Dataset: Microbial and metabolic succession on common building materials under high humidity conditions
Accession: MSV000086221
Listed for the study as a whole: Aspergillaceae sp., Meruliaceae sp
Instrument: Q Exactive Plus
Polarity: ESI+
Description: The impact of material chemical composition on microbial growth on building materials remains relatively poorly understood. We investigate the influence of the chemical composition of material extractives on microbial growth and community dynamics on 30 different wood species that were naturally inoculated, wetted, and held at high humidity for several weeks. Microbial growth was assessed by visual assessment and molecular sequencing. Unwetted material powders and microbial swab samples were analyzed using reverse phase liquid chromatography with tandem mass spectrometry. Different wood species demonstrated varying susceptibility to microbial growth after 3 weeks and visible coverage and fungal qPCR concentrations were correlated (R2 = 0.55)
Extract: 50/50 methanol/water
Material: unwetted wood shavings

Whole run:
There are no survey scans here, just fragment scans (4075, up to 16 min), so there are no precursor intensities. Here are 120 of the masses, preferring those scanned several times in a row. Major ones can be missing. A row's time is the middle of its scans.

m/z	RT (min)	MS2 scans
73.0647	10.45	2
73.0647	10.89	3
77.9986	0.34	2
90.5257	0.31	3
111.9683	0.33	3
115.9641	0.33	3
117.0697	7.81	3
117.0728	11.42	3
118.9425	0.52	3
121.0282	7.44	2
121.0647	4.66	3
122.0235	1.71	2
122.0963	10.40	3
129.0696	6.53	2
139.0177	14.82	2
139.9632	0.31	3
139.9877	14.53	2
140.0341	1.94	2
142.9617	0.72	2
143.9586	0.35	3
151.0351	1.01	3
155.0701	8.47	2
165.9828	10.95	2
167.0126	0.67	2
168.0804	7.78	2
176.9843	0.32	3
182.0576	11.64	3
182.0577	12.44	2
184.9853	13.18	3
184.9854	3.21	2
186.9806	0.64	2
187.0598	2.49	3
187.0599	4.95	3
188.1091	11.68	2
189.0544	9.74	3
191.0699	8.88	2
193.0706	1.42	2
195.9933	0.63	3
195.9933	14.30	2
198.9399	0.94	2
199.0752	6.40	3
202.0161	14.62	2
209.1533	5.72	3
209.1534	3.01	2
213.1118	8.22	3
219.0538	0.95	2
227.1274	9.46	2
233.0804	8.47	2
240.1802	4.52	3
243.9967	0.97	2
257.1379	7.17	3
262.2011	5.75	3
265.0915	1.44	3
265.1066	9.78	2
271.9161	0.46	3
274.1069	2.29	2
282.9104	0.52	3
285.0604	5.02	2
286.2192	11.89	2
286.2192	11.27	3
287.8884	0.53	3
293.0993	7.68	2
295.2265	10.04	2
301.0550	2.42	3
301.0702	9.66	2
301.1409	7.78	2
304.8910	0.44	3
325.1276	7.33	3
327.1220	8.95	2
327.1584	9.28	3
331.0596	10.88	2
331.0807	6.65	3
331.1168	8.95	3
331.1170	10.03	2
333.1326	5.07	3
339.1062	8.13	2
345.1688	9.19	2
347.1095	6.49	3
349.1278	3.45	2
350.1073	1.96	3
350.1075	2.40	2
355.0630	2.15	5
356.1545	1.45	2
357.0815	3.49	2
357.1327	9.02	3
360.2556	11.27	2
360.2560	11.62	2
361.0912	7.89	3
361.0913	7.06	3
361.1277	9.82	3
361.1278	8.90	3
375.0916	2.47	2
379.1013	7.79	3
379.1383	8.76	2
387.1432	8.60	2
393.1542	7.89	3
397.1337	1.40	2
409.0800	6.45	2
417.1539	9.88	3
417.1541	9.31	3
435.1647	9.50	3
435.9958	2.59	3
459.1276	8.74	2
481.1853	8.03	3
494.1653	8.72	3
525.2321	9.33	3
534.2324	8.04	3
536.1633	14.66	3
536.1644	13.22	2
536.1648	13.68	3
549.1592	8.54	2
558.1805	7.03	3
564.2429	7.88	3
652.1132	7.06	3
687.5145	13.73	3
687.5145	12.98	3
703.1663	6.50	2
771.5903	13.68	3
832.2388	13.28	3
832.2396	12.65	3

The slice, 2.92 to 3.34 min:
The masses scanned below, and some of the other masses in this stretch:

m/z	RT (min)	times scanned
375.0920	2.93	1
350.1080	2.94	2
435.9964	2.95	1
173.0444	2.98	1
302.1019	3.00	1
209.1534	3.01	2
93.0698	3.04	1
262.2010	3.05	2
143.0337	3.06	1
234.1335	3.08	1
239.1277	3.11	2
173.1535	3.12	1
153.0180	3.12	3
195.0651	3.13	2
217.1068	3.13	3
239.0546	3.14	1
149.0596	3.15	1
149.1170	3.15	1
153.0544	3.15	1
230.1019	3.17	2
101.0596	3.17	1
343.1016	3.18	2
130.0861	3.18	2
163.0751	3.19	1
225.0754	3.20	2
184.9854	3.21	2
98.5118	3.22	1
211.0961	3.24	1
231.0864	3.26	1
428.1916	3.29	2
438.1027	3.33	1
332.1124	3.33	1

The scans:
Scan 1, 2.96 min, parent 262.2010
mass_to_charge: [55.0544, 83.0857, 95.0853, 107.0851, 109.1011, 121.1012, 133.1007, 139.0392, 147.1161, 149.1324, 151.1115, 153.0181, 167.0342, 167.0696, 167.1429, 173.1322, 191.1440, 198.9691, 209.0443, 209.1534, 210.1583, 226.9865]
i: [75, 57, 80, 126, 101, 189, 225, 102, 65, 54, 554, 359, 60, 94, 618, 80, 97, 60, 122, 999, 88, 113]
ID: Likely formula C13H24O4 ([M+NH4]+, ion C13H28NO4+).
Annotated peaks: 209.1534 = C13H21O2+ (loss of 2 H2O + NH3); 173.1322 = C13H17+; 167.1429 = C11H19O+; 151.1115 = C10H15O+; 149.1324 = C11H17+; 147.1161 = C11H15+; 133.1007 = C10H13+; 121.1012 = C9H13+; 109.1011 = C8H13+; 107.0851 = C8H11+; 95.0853 = C7H11+; 83.0857 = C6H11+ (loss of C7H17NO4); 55.0544 = C4H7+

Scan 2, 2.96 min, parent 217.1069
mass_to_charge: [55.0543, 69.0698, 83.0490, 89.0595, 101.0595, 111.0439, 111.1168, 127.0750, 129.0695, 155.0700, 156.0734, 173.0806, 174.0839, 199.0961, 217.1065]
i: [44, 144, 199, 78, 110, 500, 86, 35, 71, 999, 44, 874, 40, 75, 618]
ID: The ion is C10H17O5+.
Annotated peaks: 217.1065 = C10H17O5+ (precursor); 199.0961 = C10H15O4+ (loss of H2O); 173.0806 = C8H13O4+ (loss of C2H4O); 155.0700 = C8H11O3+ (loss of C2H6O2); 111.1168 = C8H15+ (loss of C2H2O5); 111.0439 = C6H7O2+ (loss of C4H10O3); 101.0595 = C5H9O2+ (loss of C5H8O3); 89.0595 = C4H9O2+ (loss of C6H8O3); 83.0490 = C5H7O+ (loss of C5H10O4); 69.0698 = C5H9+ (loss of C5H8O5); 55.0543 = C4H7+ (loss of C6H10O5)

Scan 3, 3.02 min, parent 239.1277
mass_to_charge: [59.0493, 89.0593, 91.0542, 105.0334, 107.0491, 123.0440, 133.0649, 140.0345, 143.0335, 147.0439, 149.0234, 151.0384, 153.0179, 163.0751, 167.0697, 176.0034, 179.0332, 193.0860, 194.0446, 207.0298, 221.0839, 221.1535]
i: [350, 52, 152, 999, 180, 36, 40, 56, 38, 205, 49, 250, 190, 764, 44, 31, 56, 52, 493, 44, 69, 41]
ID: Likely formula C13H18O4 ([M+H]+, ion C13H19O4+).
Chance of each structure for C13H18O4 [M+H]+: 1-(2-hydroxypropoxy)propan-2-yl benzoate, CC(O)COCC(C)OC(=O)c1ccccc1 0.14; 2-(2-hydroxypropoxy)propyl benzoate, CC(O)COC(C)COC(=O)c1ccccc1 0.04; 1-(1-hydroxypropan-2-yloxy)propan-2-yl benzoate, CC(CO)OCC(C)OC(=O)c1ccccc1 0.04; 2-(1-hydroxypropan-2-yloxy)propyl benzoate, CC(CO)OC(C)COC(=O)c1ccccc1 0.04; none of these 0.74
Annotated peaks: 193.0860 = C11H13O3+ (loss of C2H6O); 167.0697 = C9H11O3+ (loss of C4H8O); 163.0751 = C10H11O2+ (loss of C3H8O2); 153.0179 = C7H5O4+ (loss of C6H14); 151.0384 = C8H7O3+ (loss of C5H12O); 133.0649 = C9H9O+ (loss of C4H10O3); 107.0491 = C7H7O+ (loss of C6H12O3); 105.0334 = C7H5O+ (loss of C6H14O3); 91.0542 = C7H7+ (loss of C6H12O4); 89.0593 = C4H9O2+ (loss of C9H10O2); 59.0493 = C3H7O+ (loss of C10H12O3)

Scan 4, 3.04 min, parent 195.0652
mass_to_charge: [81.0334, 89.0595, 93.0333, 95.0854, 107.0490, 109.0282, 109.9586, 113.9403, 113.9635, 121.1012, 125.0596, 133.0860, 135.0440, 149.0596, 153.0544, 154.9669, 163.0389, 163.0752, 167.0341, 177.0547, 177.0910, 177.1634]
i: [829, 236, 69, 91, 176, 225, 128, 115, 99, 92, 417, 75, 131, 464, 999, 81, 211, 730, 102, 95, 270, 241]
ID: The ion is C10H11O4+.
Annotated peaks: 177.0547 = C10H9O3+ (loss of H2O); 167.0341 = C8H7O4+ (loss of C2H4); 163.0389 = C9H7O3+ (loss of CH4O); 153.0544 = C8H9O3+ (loss of C2H2O); 149.0596 = C9H9O2+ (loss of CH2O2); 135.0440 = C8H7O2+ (loss of C2H4O2); 125.0596 = C7H9O2+ (loss of C3H2O2); 109.0282 = C6H5O2+ (loss of C4H6O2); 107.0490 = C7H7O+ (loss of C3H4O3); 95.0854 = C7H11+ (loss of C3O4); 93.0333 = C6H5O+ (loss of C4H6O3); 81.0334 = C5H5O+ (loss of C5H6O3)

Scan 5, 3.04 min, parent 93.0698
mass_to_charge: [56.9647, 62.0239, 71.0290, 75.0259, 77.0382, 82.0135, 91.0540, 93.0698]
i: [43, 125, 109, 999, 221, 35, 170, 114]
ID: The ion is C7H9+. Some main peaks are unassigned, so the spectrum may be mixed.

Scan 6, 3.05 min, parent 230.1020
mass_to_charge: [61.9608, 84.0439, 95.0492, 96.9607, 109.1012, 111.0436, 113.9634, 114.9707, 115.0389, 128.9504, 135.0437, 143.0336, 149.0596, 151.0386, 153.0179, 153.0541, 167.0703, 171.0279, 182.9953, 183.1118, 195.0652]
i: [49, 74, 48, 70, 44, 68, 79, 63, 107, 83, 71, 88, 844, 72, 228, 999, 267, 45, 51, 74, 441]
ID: Likely formula C10H12O5 ([M+NH4]+, ion C10H16NO5+).
Annotated peaks: 195.0652 = C10H11O4+ (loss of H2O + NH3); 171.0279 = C7H7O5+ (loss of C3H9N); 167.0703 = C9H11O3+ (loss of CH5NO2); 153.0541 = C8H9O3+ (loss of C2H7NO2); 153.0179 = C7H5O4+; 151.0386 = C8H7O3+; 149.0596 = C9H9O2+; 143.0336 = C6H7O4+ (loss of C4H9NO); 135.0437 = C8H7O2+; 115.0389 = C5H7O3+ (loss of C5H9NO2); 111.0436 = C6H7O2+ (loss of C4H9NO3); 109.1012 = C8H13+ (loss of C2H3NO5); 95.0492 = C6H7O+ (loss of C4H9NO4)

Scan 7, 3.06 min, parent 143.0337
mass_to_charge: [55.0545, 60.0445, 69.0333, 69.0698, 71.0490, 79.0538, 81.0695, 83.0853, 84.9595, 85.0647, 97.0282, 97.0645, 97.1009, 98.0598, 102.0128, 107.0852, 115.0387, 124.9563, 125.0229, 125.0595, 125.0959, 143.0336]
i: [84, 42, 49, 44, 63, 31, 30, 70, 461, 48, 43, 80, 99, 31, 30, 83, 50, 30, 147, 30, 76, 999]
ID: Likely formula C6H6O4 ([M+H]+, ion C6H7O4+).

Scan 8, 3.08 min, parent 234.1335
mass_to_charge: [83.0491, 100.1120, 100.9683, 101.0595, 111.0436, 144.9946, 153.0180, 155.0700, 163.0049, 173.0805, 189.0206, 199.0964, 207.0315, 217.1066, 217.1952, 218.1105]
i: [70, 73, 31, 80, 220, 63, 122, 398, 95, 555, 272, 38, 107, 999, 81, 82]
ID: The ion is C10H20NO5+.
Annotated peaks: 217.1066 = C10H17O5+ (loss of NH3); 173.0805 = C8H13O4+ (loss of C2H7NO); 155.0700 = C8H11O3+; 111.0436 = C6H7O2+; 101.0595 = C5H9O2+ (loss of C5H11NO3); 83.0491 = C5H7O+ (loss of C5H13NO4)

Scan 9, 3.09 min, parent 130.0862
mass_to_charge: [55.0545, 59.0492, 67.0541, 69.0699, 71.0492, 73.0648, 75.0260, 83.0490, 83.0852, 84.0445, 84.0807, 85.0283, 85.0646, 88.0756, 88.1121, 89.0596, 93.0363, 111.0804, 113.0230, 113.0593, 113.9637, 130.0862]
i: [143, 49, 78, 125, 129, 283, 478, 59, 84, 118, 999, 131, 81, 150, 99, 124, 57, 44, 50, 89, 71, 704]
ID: Likely formula C6H11NO2 ([M+H]+, ion C6H12NO2+).
Annotated peaks: 130.0862 = C6H12NO2+ (precursor); 113.0593 = C6H9O2+ (loss of NH3); 89.0596 = C4H9O2+ (loss of C2H3N); 88.0756 = C4H10NO+ (loss of C2H2O); 85.0646 = C5H9O+ (loss of CH3NO); 85.0283 = C4H5O2+ (loss of C2H7N); 84.0807 = C5H10N+ (loss of CH2O2); 84.0445 = C4H6NO+ (loss of C2H6O); 83.0490 = C5H7O+ (loss of CH5NO); 73.0648 = C4H9O+ (loss of C2H3NO); 71.0492 = C4H7O+ (loss of C2H5NO); 69.0699 = C5H9+ (loss of CH3NO2); 67.0541 = C5H7+ (loss of CH5NO2); 59.0492 = C3H7O+ (loss of C3H5NO); 55.0545 = C4H7+ (loss of C2H5NO2)

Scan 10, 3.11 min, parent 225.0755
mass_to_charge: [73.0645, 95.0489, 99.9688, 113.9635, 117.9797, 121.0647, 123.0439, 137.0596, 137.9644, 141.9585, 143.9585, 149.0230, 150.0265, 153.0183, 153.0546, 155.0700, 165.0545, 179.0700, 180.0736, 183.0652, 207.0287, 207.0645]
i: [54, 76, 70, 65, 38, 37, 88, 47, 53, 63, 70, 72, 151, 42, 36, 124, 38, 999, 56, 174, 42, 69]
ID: Likely formula C11H12O5 ([M+H]+, ion C11H13O5+).
Annotated peaks: 207.0645 = C11H11O4+ (loss of H2O); 183.0652 = C9H11O4+ (loss of C2H2O); 179.0700 = C10H11O3+ (loss of CH2O2); 155.0700 = C8H11O3+ (loss of C3H2O2); 153.0183 = C7H5O4+ (loss of C4H8O); 149.0230 = C8H5O3+ (loss of C3H8O2); 137.0596 = C8H9O2+ (loss of C3H4O3); 123.0439 = C7H7O2+ (loss of C4H6O3); 95.0489 = C6H7O+ (loss of C5H6O4); 73.0645 = C4H9O+ (loss of C7H4O4)

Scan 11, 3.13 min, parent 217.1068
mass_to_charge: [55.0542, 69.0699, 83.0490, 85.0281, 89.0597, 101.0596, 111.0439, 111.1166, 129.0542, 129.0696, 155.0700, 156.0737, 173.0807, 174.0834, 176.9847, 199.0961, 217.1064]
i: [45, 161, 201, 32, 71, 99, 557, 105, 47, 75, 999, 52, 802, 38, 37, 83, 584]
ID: The ion is C10H17O5+.
Annotated peaks: 217.1064 = C10H17O5+ (precursor); 199.0961 = C10H15O4+ (loss of H2O); 173.0807 = C8H13O4+ (loss of C2H4O); 155.0700 = C8H11O3+ (loss of C2H6O2); 129.0542 = C6H9O3+ (loss of C4H8O2); 111.1166 = C8H15+ (loss of C2H2O5); 111.0439 = C6H7O2+ (loss of C4H10O3); 101.0596 = C5H9O2+ (loss of C5H8O3); 89.0597 = C4H9O2+ (loss of C6H8O3); 83.0490 = C5H7O+ (loss of C5H10O4); 69.0699 = C5H9+ (loss of C5H8O5); 55.0542 = C4H7+ (loss of C6H10O5)

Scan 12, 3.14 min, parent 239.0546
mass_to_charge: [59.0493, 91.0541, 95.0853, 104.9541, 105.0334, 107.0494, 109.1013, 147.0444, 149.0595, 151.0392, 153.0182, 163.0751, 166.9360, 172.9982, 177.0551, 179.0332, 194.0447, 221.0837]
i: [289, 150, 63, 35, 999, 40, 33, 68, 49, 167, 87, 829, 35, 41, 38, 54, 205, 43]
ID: Likely formula C11H10O6 ([M+H]+, ion C11H11O6+).
Chance of each structure for C11H10O6 [M+H]+: 2-benzoyl-2-hydroxybutanedioic acid, O=C(O)CC(O)(C(=O)O)C(=O)c1ccccc1 0.29; 2-hydroxy-4-oxo-2-phenylpentanedioic acid, O=C(O)C(=O)CC(O)(C(=O)O)c1ccccc1 0.03; none of these 0.68
Annotated peaks: 179.0332 = C9H7O4+ (loss of C2H4O2); 153.0182 = C7H5O4+ (loss of C4H6O2); 151.0392 = C8H7O3+ (loss of C3H4O3); 149.0595 = C9H9O2+ (loss of C2H2O4); 147.0444 = C9H7O2+ (loss of C2H4O4); 105.0334 = C7H5O+ (loss of C4H6O5); 91.0541 = C7H7+ (loss of C4H4O6); 59.0493 = C3H7O+ (loss of C8H4O5)

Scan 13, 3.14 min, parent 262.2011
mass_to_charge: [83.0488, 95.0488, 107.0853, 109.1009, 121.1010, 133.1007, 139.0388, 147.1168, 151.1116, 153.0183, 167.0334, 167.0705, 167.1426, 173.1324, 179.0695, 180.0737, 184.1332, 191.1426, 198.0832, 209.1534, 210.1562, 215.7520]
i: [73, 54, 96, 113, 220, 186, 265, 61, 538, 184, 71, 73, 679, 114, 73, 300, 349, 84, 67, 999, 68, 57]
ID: The ion is C13H28NO4+.
Annotated peaks: 209.1534 = C13H21O2+ (loss of 2 H2O + NH3); 191.1426 = C13H19O+; 184.1332 = C10H18NO2+; 173.1324 = C13H17+; 167.1426 = C11H19O+; 151.1116 = C10H15O+; 147.1168 = C11H15+; 133.1007 = C10H13+; 121.1010 = C9H13+; 109.1009 = C8H13+; 107.0853 = C8H11+; 95.0488 = C6H7O+; 83.0488 = C5H7O+

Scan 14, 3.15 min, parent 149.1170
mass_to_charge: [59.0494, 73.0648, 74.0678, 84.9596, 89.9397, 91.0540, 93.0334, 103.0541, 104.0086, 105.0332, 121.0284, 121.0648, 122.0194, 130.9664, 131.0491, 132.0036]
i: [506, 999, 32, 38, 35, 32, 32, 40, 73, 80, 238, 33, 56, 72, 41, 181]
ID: Likely formula C7H16O3 ([M+H]+, ion C7H17O3+). Likely class: Organooxygen compounds.
Annotated peaks: 73.0648 = C4H9O+ (loss of C3H8O2); 59.0494 = C3H7O+ (loss of C4H10O2)

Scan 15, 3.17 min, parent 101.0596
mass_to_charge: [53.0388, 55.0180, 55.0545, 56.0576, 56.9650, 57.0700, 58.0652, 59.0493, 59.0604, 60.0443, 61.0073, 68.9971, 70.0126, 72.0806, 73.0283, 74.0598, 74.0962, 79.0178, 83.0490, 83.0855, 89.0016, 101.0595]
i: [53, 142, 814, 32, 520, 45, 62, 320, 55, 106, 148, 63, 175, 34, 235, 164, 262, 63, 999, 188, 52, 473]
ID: The ion is C5H9O2+. May be an in-source fragment.
Annotated peaks: 101.0595 = C5H9O2+ (precursor); 83.0490 = C5H7O+ (loss of H2O); 73.0283 = C3H5O2+ (loss of C2H4); 59.0493 = C3H7O+ (loss of C2H2O); 57.0700 = C4H9+ (loss of CO2); 55.0545 = C4H7+ (loss of CH2O2); 55.0180 = C3H3O+ (loss of C2H6O); 53.0388 = C4H5+ (loss of CH4O2)

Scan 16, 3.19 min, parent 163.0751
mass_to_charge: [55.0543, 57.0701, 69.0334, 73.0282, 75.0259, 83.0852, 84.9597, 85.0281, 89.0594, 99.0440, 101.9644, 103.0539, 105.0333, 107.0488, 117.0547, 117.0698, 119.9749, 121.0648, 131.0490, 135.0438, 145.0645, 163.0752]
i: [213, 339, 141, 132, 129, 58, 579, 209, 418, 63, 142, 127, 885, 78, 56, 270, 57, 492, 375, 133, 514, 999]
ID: The ion is C10H11O2+. May be an in-source fragment.
Annotated peaks: 163.0752 = C10H11O2+ (precursor); 145.0645 = C10H9O+ (loss of H2O); 135.0438 = C8H7O2+ (loss of C2H4); 131.0490 = C9H7O+ (loss of CH4O); 121.0648 = C8H9O+ (loss of C2H2O); 117.0698 = C9H9+ (loss of CH2O2); 107.0488 = C7H7O+ (loss of C3H4O); 105.0333 = C7H5O+ (loss of C3H6O); 103.0539 = C8H7+ (loss of C2H4O2); 99.0440 = C5H7O2+ (loss of C5H4); 85.0281 = C4H5O2+ (loss of C6H6); 73.0282 = C3H5O2+ (loss of C7H6); 69.0334 = C4H5O+ (loss of C6H6O); 55.0543 = C4H7+ (loss of C6H4O2)

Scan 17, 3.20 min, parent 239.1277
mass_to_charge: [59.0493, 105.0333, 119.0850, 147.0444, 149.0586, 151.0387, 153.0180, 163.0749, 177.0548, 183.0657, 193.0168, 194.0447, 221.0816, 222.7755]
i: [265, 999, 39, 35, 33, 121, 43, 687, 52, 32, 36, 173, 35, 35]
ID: Likely formula C13H18O4 ([M+H]+, ion C13H19O4+).
Chance of each structure for C13H18O4 [M+H]+: 2-[2-(2-methoxyethoxy)ethoxy]-1-phenylethanone, COCCOCCOCC(=O)c1ccccc1 0.14; 1-(2-hydroxypropoxy)propan-2-yl benzoate, CC(O)COCC(C)OC(=O)c1ccccc1 0.09; none of these 0.77
Annotated peaks: 177.0548 = C10H9O3+; 163.0749 = C10H11O2+ (loss of C3H8O2); 153.0180 = C7H5O4+ (loss of C6H14); 151.0387 = C8H7O3+ (loss of C5H12O); 105.0333 = C7H5O+ (loss of C6H14O3); 59.0493 = C3H7O+ (loss of C10H12O3)

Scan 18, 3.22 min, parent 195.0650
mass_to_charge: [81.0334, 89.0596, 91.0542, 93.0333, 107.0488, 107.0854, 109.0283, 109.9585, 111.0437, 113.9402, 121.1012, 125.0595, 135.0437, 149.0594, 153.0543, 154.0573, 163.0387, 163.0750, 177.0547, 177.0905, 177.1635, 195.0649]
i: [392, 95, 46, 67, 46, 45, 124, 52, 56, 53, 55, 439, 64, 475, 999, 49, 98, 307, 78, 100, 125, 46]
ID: Comes out with scan 6, and together they fit one molecule, C10H12O5, as [M+NH4]+ there and [M+H-H2O]+ here. That would make the ion C10H11O4+.
Annotated peaks: 195.0649 = C10H11O4+ (precursor); 177.0547 = C10H9O3+ (loss of H2O); 163.0387 = C9H7O3+ (loss of CH4O); 153.0543 = C8H9O3+ (loss of C2H2O); 149.0594 = C9H9O2+ (loss of CH2O2); 135.0437 = C8H7O2+ (loss of C2H4O2); 125.0595 = C7H9O2+ (loss of C3H2O2); 111.0437 = C6H7O2+ (loss of C4H4O2); 109.0283 = C6H5O2+ (loss of C4H6O2); 107.0854 = C8H11+ (loss of C2O4); 107.0488 = C7H7O+ (loss of C3H4O3); 93.0333 = C6H5O+ (loss of C4H6O3); 91.0542 = C7H7+ (loss of C3H4O4); 81.0334 = C5H5O+ (loss of C5H6O3)

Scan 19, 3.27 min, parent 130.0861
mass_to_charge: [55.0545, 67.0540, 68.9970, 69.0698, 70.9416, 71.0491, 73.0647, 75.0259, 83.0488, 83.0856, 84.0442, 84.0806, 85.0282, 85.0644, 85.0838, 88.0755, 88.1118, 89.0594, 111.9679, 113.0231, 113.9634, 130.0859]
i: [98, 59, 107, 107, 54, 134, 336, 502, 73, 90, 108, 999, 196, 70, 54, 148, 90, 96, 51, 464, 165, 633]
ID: Likely formula C6H11NO2 ([M+H]+, ion C6H12NO2+).
Annotated peaks: 130.0859 = C6H12NO2+ (precursor); 89.0594 = C4H9O2+ (loss of C2H3N); 88.0755 = C4H10NO+ (loss of C2H2O); 85.0644 = C5H9O+ (loss of CH3NO); 85.0282 = C4H5O2+ (loss of C2H7N); 84.0806 = C5H10N+ (loss of CH2O2); 84.0442 = C4H6NO+ (loss of C2H6O); 83.0488 = C5H7O+ (loss of CH5NO); 73.0647 = C4H9O+ (loss of C2H3NO); 71.0491 = C4H7O+ (loss of C2H5NO); 69.0698 = C5H9+ (loss of CH3NO2); 68.9970 = C3HO2+; 67.0540 = C5H7+ (loss of CH5NO2); 55.0545 = C4H7+ (loss of C2H5NO2)

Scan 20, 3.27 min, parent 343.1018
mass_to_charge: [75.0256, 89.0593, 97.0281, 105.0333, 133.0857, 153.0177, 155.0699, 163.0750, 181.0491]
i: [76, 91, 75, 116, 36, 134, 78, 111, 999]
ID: Tentative composition C15H19O9+.
Chance of each structure for C15H20O10 [M+H-H2O]+: COc1cc(C(=O)OCC2OC(O)C(O)C(O)C2O)cc(OC)c1O 0.40; none of these 0.60
Annotated peaks: 181.0491 = C9H9O4+ (loss of C6H10O5); 163.0750 = C10H11O2+ (loss of C5H8O7); 155.0699 = C8H11O3+ (loss of C7H8O6); 153.0177 = C7H5O4+ (loss of C8H14O5); 105.0333 = C7H5O+; 97.0281 = C5H5O2+; 89.0593 = C4H9O2+

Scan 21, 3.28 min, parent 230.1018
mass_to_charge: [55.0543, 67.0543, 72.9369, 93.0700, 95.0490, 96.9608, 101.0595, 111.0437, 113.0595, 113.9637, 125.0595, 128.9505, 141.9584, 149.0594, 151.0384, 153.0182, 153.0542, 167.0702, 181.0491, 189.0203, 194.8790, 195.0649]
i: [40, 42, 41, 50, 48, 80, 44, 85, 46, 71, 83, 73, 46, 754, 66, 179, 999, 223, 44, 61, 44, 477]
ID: Likely formula C10H12O5 ([M+NH4]+, ion C10H16NO5+).
Annotated peaks: 195.0649 = C10H11O4+ (loss of H2O + NH3); 181.0491 = C9H9O4+; 167.0702 = C9H11O3+ (loss of CH5NO2); 153.0542 = C8H9O3+ (loss of C2H7NO2); 153.0182 = C7H5O4+; 151.0384 = C8H7O3+; 149.0594 = C9H9O2+; 125.0595 = C7H9O2+ (loss of C3H7NO3); 113.0595 = C6H9O2+ (loss of C4H7NO3); 111.0437 = C6H7O2+ (loss of C4H9NO3); 101.0595 = C5H9O2+ (loss of C5H7NO3); 95.0490 = C6H7O+ (loss of C4H9NO4); 93.0700 = C7H9+ (loss of C3H7NO5); 67.0543 = C5H7+ (loss of C5H9NO5); 55.0543 = C4H7+ (loss of C6H9NO5)

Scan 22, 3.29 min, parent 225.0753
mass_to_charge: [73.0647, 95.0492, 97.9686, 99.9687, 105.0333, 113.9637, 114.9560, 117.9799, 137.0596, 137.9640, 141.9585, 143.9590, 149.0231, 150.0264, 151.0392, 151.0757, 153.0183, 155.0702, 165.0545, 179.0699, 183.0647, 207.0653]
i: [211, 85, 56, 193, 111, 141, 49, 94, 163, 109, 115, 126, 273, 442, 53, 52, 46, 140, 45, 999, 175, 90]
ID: Likely formula C11H12O5 ([M+H]+, ion C11H13O5+).
Annotated peaks: 207.0653 = C11H11O4+ (loss of H2O); 183.0647 = C9H11O4+ (loss of C2H2O); 179.0699 = C10H11O3+ (loss of CH2O2); 165.0545 = C9H9O3+ (loss of C2H4O2); 155.0702 = C8H11O3+ (loss of C3H2O2); 153.0183 = C7H5O4+ (loss of C4H8O); 151.0757 = C9H11O2+ (loss of C2H2O3); 151.0392 = C8H7O3+ (loss of C3H6O2); 149.0231 = C8H5O3+ (loss of C3H8O2); 137.0596 = C8H9O2+ (loss of C3H4O3); 105.0333 = C7H5O+ (loss of C4H8O4); 95.0492 = C6H7O+ (loss of C5H6O4); 73.0647 = C4H9O+ (loss of C7H4O4)

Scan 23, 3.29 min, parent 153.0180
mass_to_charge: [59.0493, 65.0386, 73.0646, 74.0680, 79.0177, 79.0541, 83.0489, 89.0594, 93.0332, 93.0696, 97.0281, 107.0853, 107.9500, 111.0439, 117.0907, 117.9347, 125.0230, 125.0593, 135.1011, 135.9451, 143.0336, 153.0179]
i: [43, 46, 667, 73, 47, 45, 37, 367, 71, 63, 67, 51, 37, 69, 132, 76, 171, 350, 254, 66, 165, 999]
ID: Tentative composition C7H5O4+. Some main peaks are unassigned, so the spectrum may be mixed.

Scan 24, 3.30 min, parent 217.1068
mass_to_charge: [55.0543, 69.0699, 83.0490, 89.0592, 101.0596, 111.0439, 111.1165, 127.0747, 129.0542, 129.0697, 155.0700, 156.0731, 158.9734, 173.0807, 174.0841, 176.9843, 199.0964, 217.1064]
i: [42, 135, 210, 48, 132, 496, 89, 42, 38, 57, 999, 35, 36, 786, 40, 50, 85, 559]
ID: The ion is C10H17O5+.
Annotated peaks: 217.1064 = C10H17O5+ (precursor); 199.0964 = C10H15O4+ (loss of H2O); 173.0807 = C8H13O4+ (loss of C2H4O); 155.0700 = C8H11O3+ (loss of C2H6O2); 127.0747 = C7H11O2+ (loss of C3H6O3); 111.1165 = C8H15+ (loss of C2H2O5); 111.0439 = C6H7O2+ (loss of C4H10O3); 101.0596 = C5H9O2+ (loss of C5H8O3); 89.0592 = C4H9O2+ (loss of C6H8O3); 83.0490 = C5H7O+ (loss of C5H10O4); 69.0699 = C5H9+ (loss of C5H8O5); 55.0543 = C4H7+ (loss of C6H10O5)

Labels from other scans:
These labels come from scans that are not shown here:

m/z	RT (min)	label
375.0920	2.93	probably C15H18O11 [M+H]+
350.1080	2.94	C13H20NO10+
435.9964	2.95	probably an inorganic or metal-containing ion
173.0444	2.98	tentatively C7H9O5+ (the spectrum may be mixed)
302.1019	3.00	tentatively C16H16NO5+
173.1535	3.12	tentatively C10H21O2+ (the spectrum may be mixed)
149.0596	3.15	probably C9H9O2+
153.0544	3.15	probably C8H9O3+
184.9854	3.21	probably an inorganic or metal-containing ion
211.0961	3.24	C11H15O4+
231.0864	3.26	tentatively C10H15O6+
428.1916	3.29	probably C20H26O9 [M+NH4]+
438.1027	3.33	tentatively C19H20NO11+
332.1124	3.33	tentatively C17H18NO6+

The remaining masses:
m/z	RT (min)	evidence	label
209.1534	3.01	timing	probably [M+H-2H2O]+ of the molecule that gives 262.2010 (C13H24O4)
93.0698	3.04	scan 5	probably C7H9+ (the spectrum may be mixed)
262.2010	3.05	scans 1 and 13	probably C13H24O4 [M+NH4]+
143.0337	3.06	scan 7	probably C6H6O4 [M+H]+
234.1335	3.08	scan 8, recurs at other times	C10H20NO5+ (perhaps background, or a peak's tail)
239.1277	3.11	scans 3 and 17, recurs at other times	probably C13H18O4 [M+H]+ (perhaps background, or a peak's tail)
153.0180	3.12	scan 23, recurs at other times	tentatively C7H5O4+ (the spectrum may be mixed) (perhaps background, or a peak's tail)
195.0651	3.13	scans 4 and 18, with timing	probably [M+H-H2O]+ of the molecule that gives 230.1019 (C10H12O5)
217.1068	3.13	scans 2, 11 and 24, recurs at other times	C10H17O5+ (perhaps background, or a peak's tail)
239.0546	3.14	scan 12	probably C11H10O6 [M+H]+
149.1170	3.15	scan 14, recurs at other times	probably C7H16O3 [M+H]+ (perhaps background, or a peak's tail)
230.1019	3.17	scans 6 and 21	probably C10H12O5 [M+NH4]+
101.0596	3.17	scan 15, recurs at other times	C5H9O2+ (perhaps background, or a peak's tail)
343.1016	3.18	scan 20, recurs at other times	tentatively C15H19O9+ (perhaps background, or a peak's tail)
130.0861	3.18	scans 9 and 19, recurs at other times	probably C6H11NO2 [M+H]+ (perhaps background, or a peak's tail)
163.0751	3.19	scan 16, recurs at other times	C10H11O2+ (perhaps background, or a peak's tail)
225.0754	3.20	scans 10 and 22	probably C11H12O5 [M+H]+
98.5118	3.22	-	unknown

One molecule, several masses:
- At 3.05 min, 2 masses probably come from one molecule, C13H24O4: 262.2010 [M+NH4]+ and 209.1534 [M+H-2H2O]+.
- At 3.17 min, 2 masses probably come from one molecule, C10H12O5: 230.1019 [M+NH4]+ and 195.0651 [M+H-H2O]+.